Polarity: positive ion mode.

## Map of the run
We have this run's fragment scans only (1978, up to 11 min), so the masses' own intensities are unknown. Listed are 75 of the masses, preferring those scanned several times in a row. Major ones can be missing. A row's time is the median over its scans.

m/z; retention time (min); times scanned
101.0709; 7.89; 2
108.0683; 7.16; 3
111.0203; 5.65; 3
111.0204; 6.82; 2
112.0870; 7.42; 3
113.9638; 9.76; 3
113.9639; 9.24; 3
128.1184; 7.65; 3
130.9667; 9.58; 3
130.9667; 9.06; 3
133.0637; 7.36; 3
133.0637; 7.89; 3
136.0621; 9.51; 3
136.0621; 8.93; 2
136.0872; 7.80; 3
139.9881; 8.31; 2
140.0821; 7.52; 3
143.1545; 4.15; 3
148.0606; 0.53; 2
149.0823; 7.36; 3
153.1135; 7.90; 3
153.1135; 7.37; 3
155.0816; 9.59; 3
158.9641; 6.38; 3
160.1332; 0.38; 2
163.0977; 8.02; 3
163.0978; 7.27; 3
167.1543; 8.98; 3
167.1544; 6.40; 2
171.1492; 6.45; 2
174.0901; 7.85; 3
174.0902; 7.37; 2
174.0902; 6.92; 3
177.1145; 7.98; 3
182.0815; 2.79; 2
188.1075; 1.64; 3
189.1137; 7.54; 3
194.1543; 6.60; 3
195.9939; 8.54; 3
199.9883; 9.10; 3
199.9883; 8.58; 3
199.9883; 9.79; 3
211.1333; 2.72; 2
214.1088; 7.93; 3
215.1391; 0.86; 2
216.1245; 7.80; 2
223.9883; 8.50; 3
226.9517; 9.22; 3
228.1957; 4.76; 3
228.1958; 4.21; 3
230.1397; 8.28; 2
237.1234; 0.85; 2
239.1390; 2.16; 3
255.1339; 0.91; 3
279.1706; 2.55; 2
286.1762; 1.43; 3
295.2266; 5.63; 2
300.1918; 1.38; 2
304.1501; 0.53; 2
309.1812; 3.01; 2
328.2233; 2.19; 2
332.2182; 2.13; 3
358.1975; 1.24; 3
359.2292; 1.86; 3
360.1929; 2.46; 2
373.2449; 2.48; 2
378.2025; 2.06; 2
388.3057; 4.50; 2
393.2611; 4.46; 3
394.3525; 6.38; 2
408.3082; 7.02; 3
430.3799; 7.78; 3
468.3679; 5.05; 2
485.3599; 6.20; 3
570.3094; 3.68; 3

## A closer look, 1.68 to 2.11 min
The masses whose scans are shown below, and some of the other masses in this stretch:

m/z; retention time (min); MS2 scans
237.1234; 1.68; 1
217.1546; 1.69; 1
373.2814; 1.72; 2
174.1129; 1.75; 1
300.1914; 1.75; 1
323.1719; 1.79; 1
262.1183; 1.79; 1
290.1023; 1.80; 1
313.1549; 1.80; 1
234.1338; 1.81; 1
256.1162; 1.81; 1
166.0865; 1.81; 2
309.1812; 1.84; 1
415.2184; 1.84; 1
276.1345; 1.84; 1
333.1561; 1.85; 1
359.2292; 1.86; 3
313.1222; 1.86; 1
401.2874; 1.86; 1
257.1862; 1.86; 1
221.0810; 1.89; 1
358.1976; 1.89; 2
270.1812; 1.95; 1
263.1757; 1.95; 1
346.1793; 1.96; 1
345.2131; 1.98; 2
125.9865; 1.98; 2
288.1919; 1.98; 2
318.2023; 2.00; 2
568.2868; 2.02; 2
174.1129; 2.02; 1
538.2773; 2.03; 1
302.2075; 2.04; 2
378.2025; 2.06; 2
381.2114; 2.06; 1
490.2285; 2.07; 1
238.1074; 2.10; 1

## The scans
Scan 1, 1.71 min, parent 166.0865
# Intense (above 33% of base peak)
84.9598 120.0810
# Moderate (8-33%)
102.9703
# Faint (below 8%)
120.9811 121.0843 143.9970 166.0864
The ion is C9H12NO2+. May be an in-source fragment. Much of the strong signal is not assigned to this ion.

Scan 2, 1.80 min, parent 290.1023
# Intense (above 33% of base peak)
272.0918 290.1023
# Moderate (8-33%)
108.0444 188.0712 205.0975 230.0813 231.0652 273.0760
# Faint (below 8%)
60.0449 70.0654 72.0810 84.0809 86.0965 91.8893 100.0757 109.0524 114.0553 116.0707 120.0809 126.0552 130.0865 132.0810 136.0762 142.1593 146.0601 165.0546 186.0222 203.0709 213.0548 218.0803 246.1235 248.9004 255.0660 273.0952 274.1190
The ion is C15H16NO5+.
Fragment ions: 60.0449 C2H6NO+; 70.0654 C4H8N+; 72.0810 C4H10N+; 84.0809 C5H10N+; 100.0757 C5H10NO+; 108.0444 C6H6NO+; 109.0524 C6H7NO+•; 114.0553 C5H8NO2+; 116.0707 C5H10NO2+; 120.0809 C8H10N+; 126.0552 C6H8NO2+; 132.0810 C9H10N+; 136.0762 C8H10NO+; 146.0601 C9H8NO+; 165.0546 C9H9O3+; 188.0712 C11H10NO2+; 203.0709 C12H11O3+; 213.0548 C13H9O3+; 230.0813 C13H12NO3+; 231.0652 C13H11O4+; 255.0660 C15H11O4+; 272.0918 C15H14NO4+; 273.0760 C15H13O5+; 290.1023 precursor

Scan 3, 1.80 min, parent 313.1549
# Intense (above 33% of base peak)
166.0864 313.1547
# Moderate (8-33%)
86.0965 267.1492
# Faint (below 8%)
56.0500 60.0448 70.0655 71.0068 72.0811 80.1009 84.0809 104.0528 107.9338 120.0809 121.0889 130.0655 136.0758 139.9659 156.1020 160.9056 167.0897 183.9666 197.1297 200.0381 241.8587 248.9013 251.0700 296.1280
Likely Phe-Phe, NC(Cc1ccccc1)C(=O)NC(Cc1ccccc1)C(=O)O or a close isomer (C18H20N2O3, [M+H]+).
Fragment ions: 56.0500 C3H6N+; 60.0448 C2H6NO+; 70.0655 C4H8N+; 72.0811 C4H10N+; 84.0809 C5H10N+; 86.0965 C5H12N+; 120.0809 C8H10N+; 121.0889 C8H11N+•; 130.0655 C9H8N+; 136.0758 C8H10NO+; 156.1020 C8H14NO2+; 166.0864 C9H12NO2+; 197.1297 C10H17N2O2+; 267.1492 C17H19N2O+; 296.1280 C18H18NO3+; 313.1547 precursor

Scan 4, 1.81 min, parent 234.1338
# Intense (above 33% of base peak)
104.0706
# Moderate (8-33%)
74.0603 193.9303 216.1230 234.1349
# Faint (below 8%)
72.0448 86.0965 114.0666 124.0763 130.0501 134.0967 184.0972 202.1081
[M+H]+ of C10H19NO5; best candidate, uncertain: Methyl pantothenate, COC(=O)CCNC(=O)C(O)C(C)(C)CO.
Possible structures for C10H19NO5 [M+H]+ (probability): Methyl pantothenate, COC(=O)CCNC(=O)C(O)C(C)(C)CO, p=62%; none of these, p=38%
Fragment ions: 72.0448 C3H6NO+; 74.0603 C3H8NO+; 86.0965 C5H12N+; 104.0706 C4H10NO2+; 124.0763 C7H10NO+; 130.0501 C5H8NO3+; 134.0967 C9H12N+; 184.0972 C9H14NO3+; 202.1081 C9H16NO4+; 216.1230 C10H18NO4+; 234.1349 precursor

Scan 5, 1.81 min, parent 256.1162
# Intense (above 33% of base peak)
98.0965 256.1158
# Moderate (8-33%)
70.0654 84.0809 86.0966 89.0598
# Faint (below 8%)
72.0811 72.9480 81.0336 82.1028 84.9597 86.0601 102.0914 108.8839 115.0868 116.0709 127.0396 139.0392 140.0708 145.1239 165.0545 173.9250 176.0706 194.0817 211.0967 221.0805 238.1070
Comes out with scan 4, and together they fit one molecule, C10H19NO5, as [M+H]+ there and [M+Na]+ here. [M+Na]+ of C10H19NO5; best candidate, uncertain: Methyl pantothenate, COC(=O)CCNC(=O)C(O)C(C)(C)CO. This ion alone may not settle the call.
Fragment ions: 70.0654 C4H8N+; 72.0811 C4H10N+; 81.0336 C5H5O+; 84.0809 C5H10N+; 86.0601 C4H8NO+; 86.0966 C5H12N+; 89.0598 C4H9O2+; 98.0965 C6H12N+; 102.0914 C5H12NO+; 116.0709 C5H10NO2+; 127.0396 C6H7O3+; 139.0392 C7H7O3+; 140.0708 C7H10NO2+; 165.0545 C9H9O3+; 256.1158 precursor

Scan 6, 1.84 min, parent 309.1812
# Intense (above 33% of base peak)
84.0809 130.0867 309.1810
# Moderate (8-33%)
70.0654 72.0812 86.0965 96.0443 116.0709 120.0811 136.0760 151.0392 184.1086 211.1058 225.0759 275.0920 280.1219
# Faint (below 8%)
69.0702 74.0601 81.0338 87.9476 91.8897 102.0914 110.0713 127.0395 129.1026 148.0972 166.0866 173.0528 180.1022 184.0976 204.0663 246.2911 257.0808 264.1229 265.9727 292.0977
Neutral losses: C2H7N to 264.1229. By mass alone: 148.0972 C6H14NO3+, 136.0760 C8H10NO+, 130.0867 C6H12NO2+, 129.1026 C6H13N2O+, 127.0395 C6H7O3+, 120.0811 C8H10N+, 116.0709 C5H10NO2+, 110.0713 C5H8N3+, 102.0914 C5H12NO+, 96.0443 C5H6NO+, 86.0965 C5H12N+, 84.0809 C5H10N+, 81.0338 C5H5O+, 74.0601 C3H8NO+, 72.0812 C4H10N+, 70.0654 C4H8N+, 69.0702 C5H9+. Possible markers: 136.0760 (tyrosine immonium), 120.0811 (phenylalanine immonium), 86.0965 (leucine or isoleucine immonium). Ranked ion formulas (unconfirmed): C16H25N2O4+ 0.22.

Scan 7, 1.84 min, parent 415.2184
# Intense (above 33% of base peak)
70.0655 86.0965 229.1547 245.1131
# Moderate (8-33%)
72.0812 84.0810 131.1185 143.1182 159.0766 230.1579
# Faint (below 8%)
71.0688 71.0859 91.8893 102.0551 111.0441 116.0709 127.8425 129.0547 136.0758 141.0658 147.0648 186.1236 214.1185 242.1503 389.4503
Likely formula C18H30N4O7 ([M+H]+, ion C18H31N4O7+).
Fragment ions: 70.0655 C4H8N+; 71.0859 C5H11+; 72.0812 C4H10N+; 84.0810 C5H10N+; 86.0965 C5H12N+; 102.0551 C4H8NO2+; 111.0441 C6H7O2+; 116.0709 C5H10NO2+; 129.0547 C6H9O3+; 131.1185 C6H15N2O+; 136.0758 C8H10NO+; 141.0658 C6H9N2O2+; 143.1182 C7H15N2O+; 147.0648 C6H11O4+; 159.0766 C6H11N2O3+; 186.1236 C8H16N3O2+; 214.1185 C9H16N3O3+; 229.1547 C11H21N2O3+; 242.1503 C11H20N3O3+; 245.1131 C10H17N2O5+

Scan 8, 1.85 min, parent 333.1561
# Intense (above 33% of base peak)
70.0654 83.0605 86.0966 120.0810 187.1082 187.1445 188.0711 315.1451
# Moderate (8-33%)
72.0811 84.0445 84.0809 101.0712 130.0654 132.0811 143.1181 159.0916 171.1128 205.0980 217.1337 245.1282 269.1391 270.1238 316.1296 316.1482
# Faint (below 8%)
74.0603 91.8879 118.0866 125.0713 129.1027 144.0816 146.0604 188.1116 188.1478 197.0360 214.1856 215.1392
[M+H]+ of C16H20N4O4; a weak lead is Glutaminyl-tryptophan, NC(=O)CCC(N)C(=O)NC(Cc1c[nH]c2ccccc12)C(=O)O or something close to it. Likely class: Carboxylic acids and derivatives.
Fragment ions: 70.0654 C4H8N+; 72.0811 C4H10N+; 74.0603 C3H8NO+; 83.0605 C4H7N2+; 84.0445 C4H6NO+; 84.0809 C5H10N+; 86.0966 C5H12N+; 101.0712 C4H9N2O+; 118.0866 C5H12NO2+; 120.0810 C8H10N+; 125.0713 C6H9N2O+; 129.1027 C6H13N2O+; 130.0654 C9H8N+; 132.0811 C9H10N+; 143.1181 C7H15N2O+; 144.0816 C10H10N+; 146.0604 C9H8NO+; 159.0916 C10H11N2+; 171.1128 C8H15N2O2+; 187.1082 C8H15N2O3+; 188.0711 C11H10NO2+; 205.0980 C11H13N2O2+; 217.1337 C13H17N2O+; 245.1282 C14H17N2O2+; 269.1391 C15H17N4O+; 270.1238 C15H16N3O2+; 315.1451 C16H19N4O3+; 316.1296 C16H18N3O4+

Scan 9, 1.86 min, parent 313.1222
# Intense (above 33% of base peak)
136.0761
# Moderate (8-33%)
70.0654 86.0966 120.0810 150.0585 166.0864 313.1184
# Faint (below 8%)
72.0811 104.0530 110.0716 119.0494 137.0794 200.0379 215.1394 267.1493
[M+H]+ of C14H20N2O4S; a weak lead is Tyr-Met, CSCCC(NC(=O)C(N)Cc1ccc(O)cc1)C(=O)O or something close to it. Likely class: Carboxylic acids and derivatives.
Fragment ions: 70.0654 C4H8N+; 72.0811 C4H10N+; 86.0966 C5H12N+; 104.0530 C4H10NS+; 119.0494 C8H7O+; 120.0810 C8H10N+; 136.0761 C8H10NO+; 150.0585 C5H12NO2S+; 166.0864 C9H12NO2+; 200.0379 C8H10NO3S+; 215.1394 C10H19N2O3+; 313.1184 precursor

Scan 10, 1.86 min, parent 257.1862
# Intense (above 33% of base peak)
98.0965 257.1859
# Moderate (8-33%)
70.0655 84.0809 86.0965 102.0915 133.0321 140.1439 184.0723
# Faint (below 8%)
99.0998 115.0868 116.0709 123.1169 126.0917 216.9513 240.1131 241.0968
Likely formula C13H24N2O3 ([M+H]+, ion C13H25N2O3+). Likely class: Carboxylic acids and derivatives.
Fragment ions: 70.0655 C4H8N+; 84.0809 C5H10N+; 86.0965 C5H12N+; 98.0965 C6H12N+; 102.0915 C5H12NO+; 115.0868 C5H11N2O+; 116.0709 C5H10NO2+; 123.1169 C9H15+; 126.0917 C7H12NO+; 140.1439 C9H18N+; 257.1859 precursor

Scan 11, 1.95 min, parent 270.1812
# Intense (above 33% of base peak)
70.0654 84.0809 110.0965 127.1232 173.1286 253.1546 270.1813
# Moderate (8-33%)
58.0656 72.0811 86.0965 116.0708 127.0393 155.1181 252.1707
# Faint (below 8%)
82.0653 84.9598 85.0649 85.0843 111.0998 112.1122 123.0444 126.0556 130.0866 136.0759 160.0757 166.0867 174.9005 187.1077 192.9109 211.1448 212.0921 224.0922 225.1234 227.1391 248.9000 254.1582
Likely formula C13H23N3O3 ([M+H]+, ion C13H24N3O3+). Likely class: Carboxylic acids and derivatives.
Fragment ions: 58.0656 C3H8N+; 70.0654 C4H8N+; 72.0811 C4H10N+; 82.0653 C5H8N+; 84.0809 C5H10N+; 85.0649 C5H9O+; 86.0965 C5H12N+; 110.0965 C7H12N+; 112.1122 C7H14N+; 116.0708 C5H10NO2+; 123.0444 C7H7O2+; 126.0556 C6H8NO2+; 127.0393 C6H7O3+; 127.1232 C7H15N2+; 130.0866 C6H12NO2+; 136.0759 C8H10NO+; 155.1181 C8H15N2O+; 160.0757 C10H10NO+; 166.0867 C9H12NO2+; 173.1286 C8H17N2O2+; 187.1077 C8H15N2O3+; 211.1448 C11H19N2O2+; 225.1234 C11H17N2O3+; 227.1391 C11H19N2O3+; 252.1707 C13H22N3O2+; 253.1546 C13H21N2O3+; 270.1813 precursor

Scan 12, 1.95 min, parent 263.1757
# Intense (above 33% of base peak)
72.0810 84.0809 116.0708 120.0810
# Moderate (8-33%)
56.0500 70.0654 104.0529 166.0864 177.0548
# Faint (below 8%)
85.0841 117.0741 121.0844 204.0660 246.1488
The ion is C15H23N2O2+.
Fragment ions: 56.0500 C3H6N+; 70.0654 C4H8N+; 72.0810 C4H10N+; 84.0809 C5H10N+; 116.0708 C5H10NO2+; 120.0810 C8H10N+; 166.0864 C9H12NO2+; 246.1488 C15H20NO2+

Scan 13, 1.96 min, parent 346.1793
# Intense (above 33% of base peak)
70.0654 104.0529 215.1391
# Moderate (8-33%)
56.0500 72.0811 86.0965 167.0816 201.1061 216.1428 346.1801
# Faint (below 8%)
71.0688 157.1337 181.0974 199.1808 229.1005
Likely formula C15H27N3O4S ([M+H]+, ion C15H28N3O4S+).
Possible structures for C15H27N3O4S [M+H]+ (probability): Met-Pro-Val, CSCCC(N)C(=O)N1CCCC1C(=O)NC(C(=O)O)C(C)C, p=32%; none of these, p=68%
Fragment ions: 56.0500 C3H6N+; 70.0654 C4H8N+; 72.0811 C4H10N+; 86.0965 C5H12N+; 104.0529 C4H10NS+; 157.1337 C8H17N2O+; 167.0816 C8H11N2O2+; 181.0974 C9H13N2O2+; 199.1808 C11H23N2O+; 201.1061 C9H17N2OS+; 215.1391 C10H19N2O3+; 229.1005 C10H17N2O2S+; 346.1801 precursor

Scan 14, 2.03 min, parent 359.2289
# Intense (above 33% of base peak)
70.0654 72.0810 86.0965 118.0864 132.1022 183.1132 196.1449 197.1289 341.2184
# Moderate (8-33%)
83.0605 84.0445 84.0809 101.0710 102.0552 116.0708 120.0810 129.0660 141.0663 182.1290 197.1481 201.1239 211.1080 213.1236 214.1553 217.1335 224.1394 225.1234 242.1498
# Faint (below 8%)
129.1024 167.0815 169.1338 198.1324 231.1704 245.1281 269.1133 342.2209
[M+H]+ of C16H30N4O5; a weak lead is Gln-Val-Leu, CC(C)CC(NC(=O)C(NC(=O)C(N)CCC(N)=O)C(C)C)C(=O)O or something close to it.
Possible structures for C16H30N4O5 [M+H]+ (probability): Gln-Val-Leu, CC(C)CC(NC(=O)C(NC(=O)C(N)CCC(N)=O)C(C)C)C(=O)O, p=33%; Gln-Val-Ile, CCC(C)C(NC(=O)C(NC(=O)C(N)CCC(N)=O)C(C)C)C(=O)O, p=12%; none of these, p=55%
Fragment ions: 70.0654 C4H8N+; 72.0810 C4H10N+; 83.0605 C4H7N2+; 84.0445 C4H6NO+; 84.0809 C5H10N+; 86.0965 C5H12N+; 101.0710 C4H9N2O+; 102.0552 C4H8NO2+; 116.0708 C5H10NO2+; 118.0864 C5H12NO2+; 120.0810 C8H10N+; 129.0660 C5H9N2O2+; 129.1024 C6H13N2O+; 132.1022 C6H14NO2+; 141.0663 C6H9N2O2+; 167.0815 C8H11N2O2+; 169.1338 C9H17N2O+; 182.1290 C9H16N3O+; 183.1132 C9H15N2O2+; 196.1449 C10H18N3O+; 197.1289 C10H17N2O2+; 201.1239 C9H17N2O3+; 211.1080 C10H15N2O3+; 213.1236 C10H17N2O3+; 214.1553 C10H20N3O2+; 217.1335 C13H17N2O+; 224.1394 C11H18N3O2+; 225.1234 C11H17N2O3+; 231.1704 C11H23N2O3+; 242.1498 C11H20N3O3+; 245.1281 C14H17N2O2+; 341.2184 C16H29N4O4+

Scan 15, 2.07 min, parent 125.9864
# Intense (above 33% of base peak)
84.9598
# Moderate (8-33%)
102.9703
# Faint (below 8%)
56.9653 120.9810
Probably not a sample metabolite as such: calcium adduct ion, CaC3H4NO2+.

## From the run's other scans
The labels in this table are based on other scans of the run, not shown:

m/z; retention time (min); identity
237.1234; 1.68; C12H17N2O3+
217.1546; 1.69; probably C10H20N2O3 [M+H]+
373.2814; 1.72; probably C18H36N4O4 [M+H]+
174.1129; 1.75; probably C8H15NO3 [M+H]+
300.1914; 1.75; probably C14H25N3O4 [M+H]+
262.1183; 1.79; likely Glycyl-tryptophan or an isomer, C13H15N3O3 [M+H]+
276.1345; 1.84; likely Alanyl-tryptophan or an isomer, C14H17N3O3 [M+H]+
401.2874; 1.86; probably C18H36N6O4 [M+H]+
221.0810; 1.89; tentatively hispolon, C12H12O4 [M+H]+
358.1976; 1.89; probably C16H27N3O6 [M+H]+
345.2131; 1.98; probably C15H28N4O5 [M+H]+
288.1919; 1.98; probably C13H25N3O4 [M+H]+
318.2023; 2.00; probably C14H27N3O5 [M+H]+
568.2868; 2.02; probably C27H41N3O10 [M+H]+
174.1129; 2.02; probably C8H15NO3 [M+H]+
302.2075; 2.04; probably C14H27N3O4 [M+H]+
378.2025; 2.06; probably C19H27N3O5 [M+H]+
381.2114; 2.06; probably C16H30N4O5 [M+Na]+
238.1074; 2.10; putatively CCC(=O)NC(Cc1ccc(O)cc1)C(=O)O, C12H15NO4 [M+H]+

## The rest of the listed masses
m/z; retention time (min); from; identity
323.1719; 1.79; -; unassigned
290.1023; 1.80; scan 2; C15H16NO5+
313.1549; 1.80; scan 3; likely Phe-Phe or an isomer, C18H20N2O3 [M+H]+
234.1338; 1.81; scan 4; tentatively Methyl pantothenate, C10H19NO5 [M+H]+
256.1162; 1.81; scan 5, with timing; probably [M+Na]+ of the molecule that gives 234.1338 (tentatively Methyl pantothenate)
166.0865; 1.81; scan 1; probably C9H12NO2+ (the spectrum may be mixed)
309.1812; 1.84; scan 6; unassigned
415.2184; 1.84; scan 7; probably C18H30N4O7 [M+H]+
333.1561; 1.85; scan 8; tentatively Glutaminyl-tryptophan or an isomer, C16H20N4O4 [M+H]+
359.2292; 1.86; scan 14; tentatively Gln-Val-Leu or an isomer, C16H30N4O5 [M+H]+
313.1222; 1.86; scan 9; tentatively Tyr-Met or an isomer, C14H20N2O4S [M+H]+
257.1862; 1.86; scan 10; probably C13H24N2O3 [M+H]+
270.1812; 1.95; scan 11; probably C13H23N3O3 [M+H]+
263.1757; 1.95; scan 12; C15H23N2O2+
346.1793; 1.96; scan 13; probably C15H27N3O4S [M+H]+
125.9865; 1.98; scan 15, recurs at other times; probably a calcium adduct ion (perhaps background, or a peak's tail)
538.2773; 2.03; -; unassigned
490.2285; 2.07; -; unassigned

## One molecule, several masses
- At 1.81 min, 2 masses probably come from one molecule, tentatively Methyl pantothenate (C10H19NO5): 234.1338 [M+H]+ and 256.1162 [M+Na]+.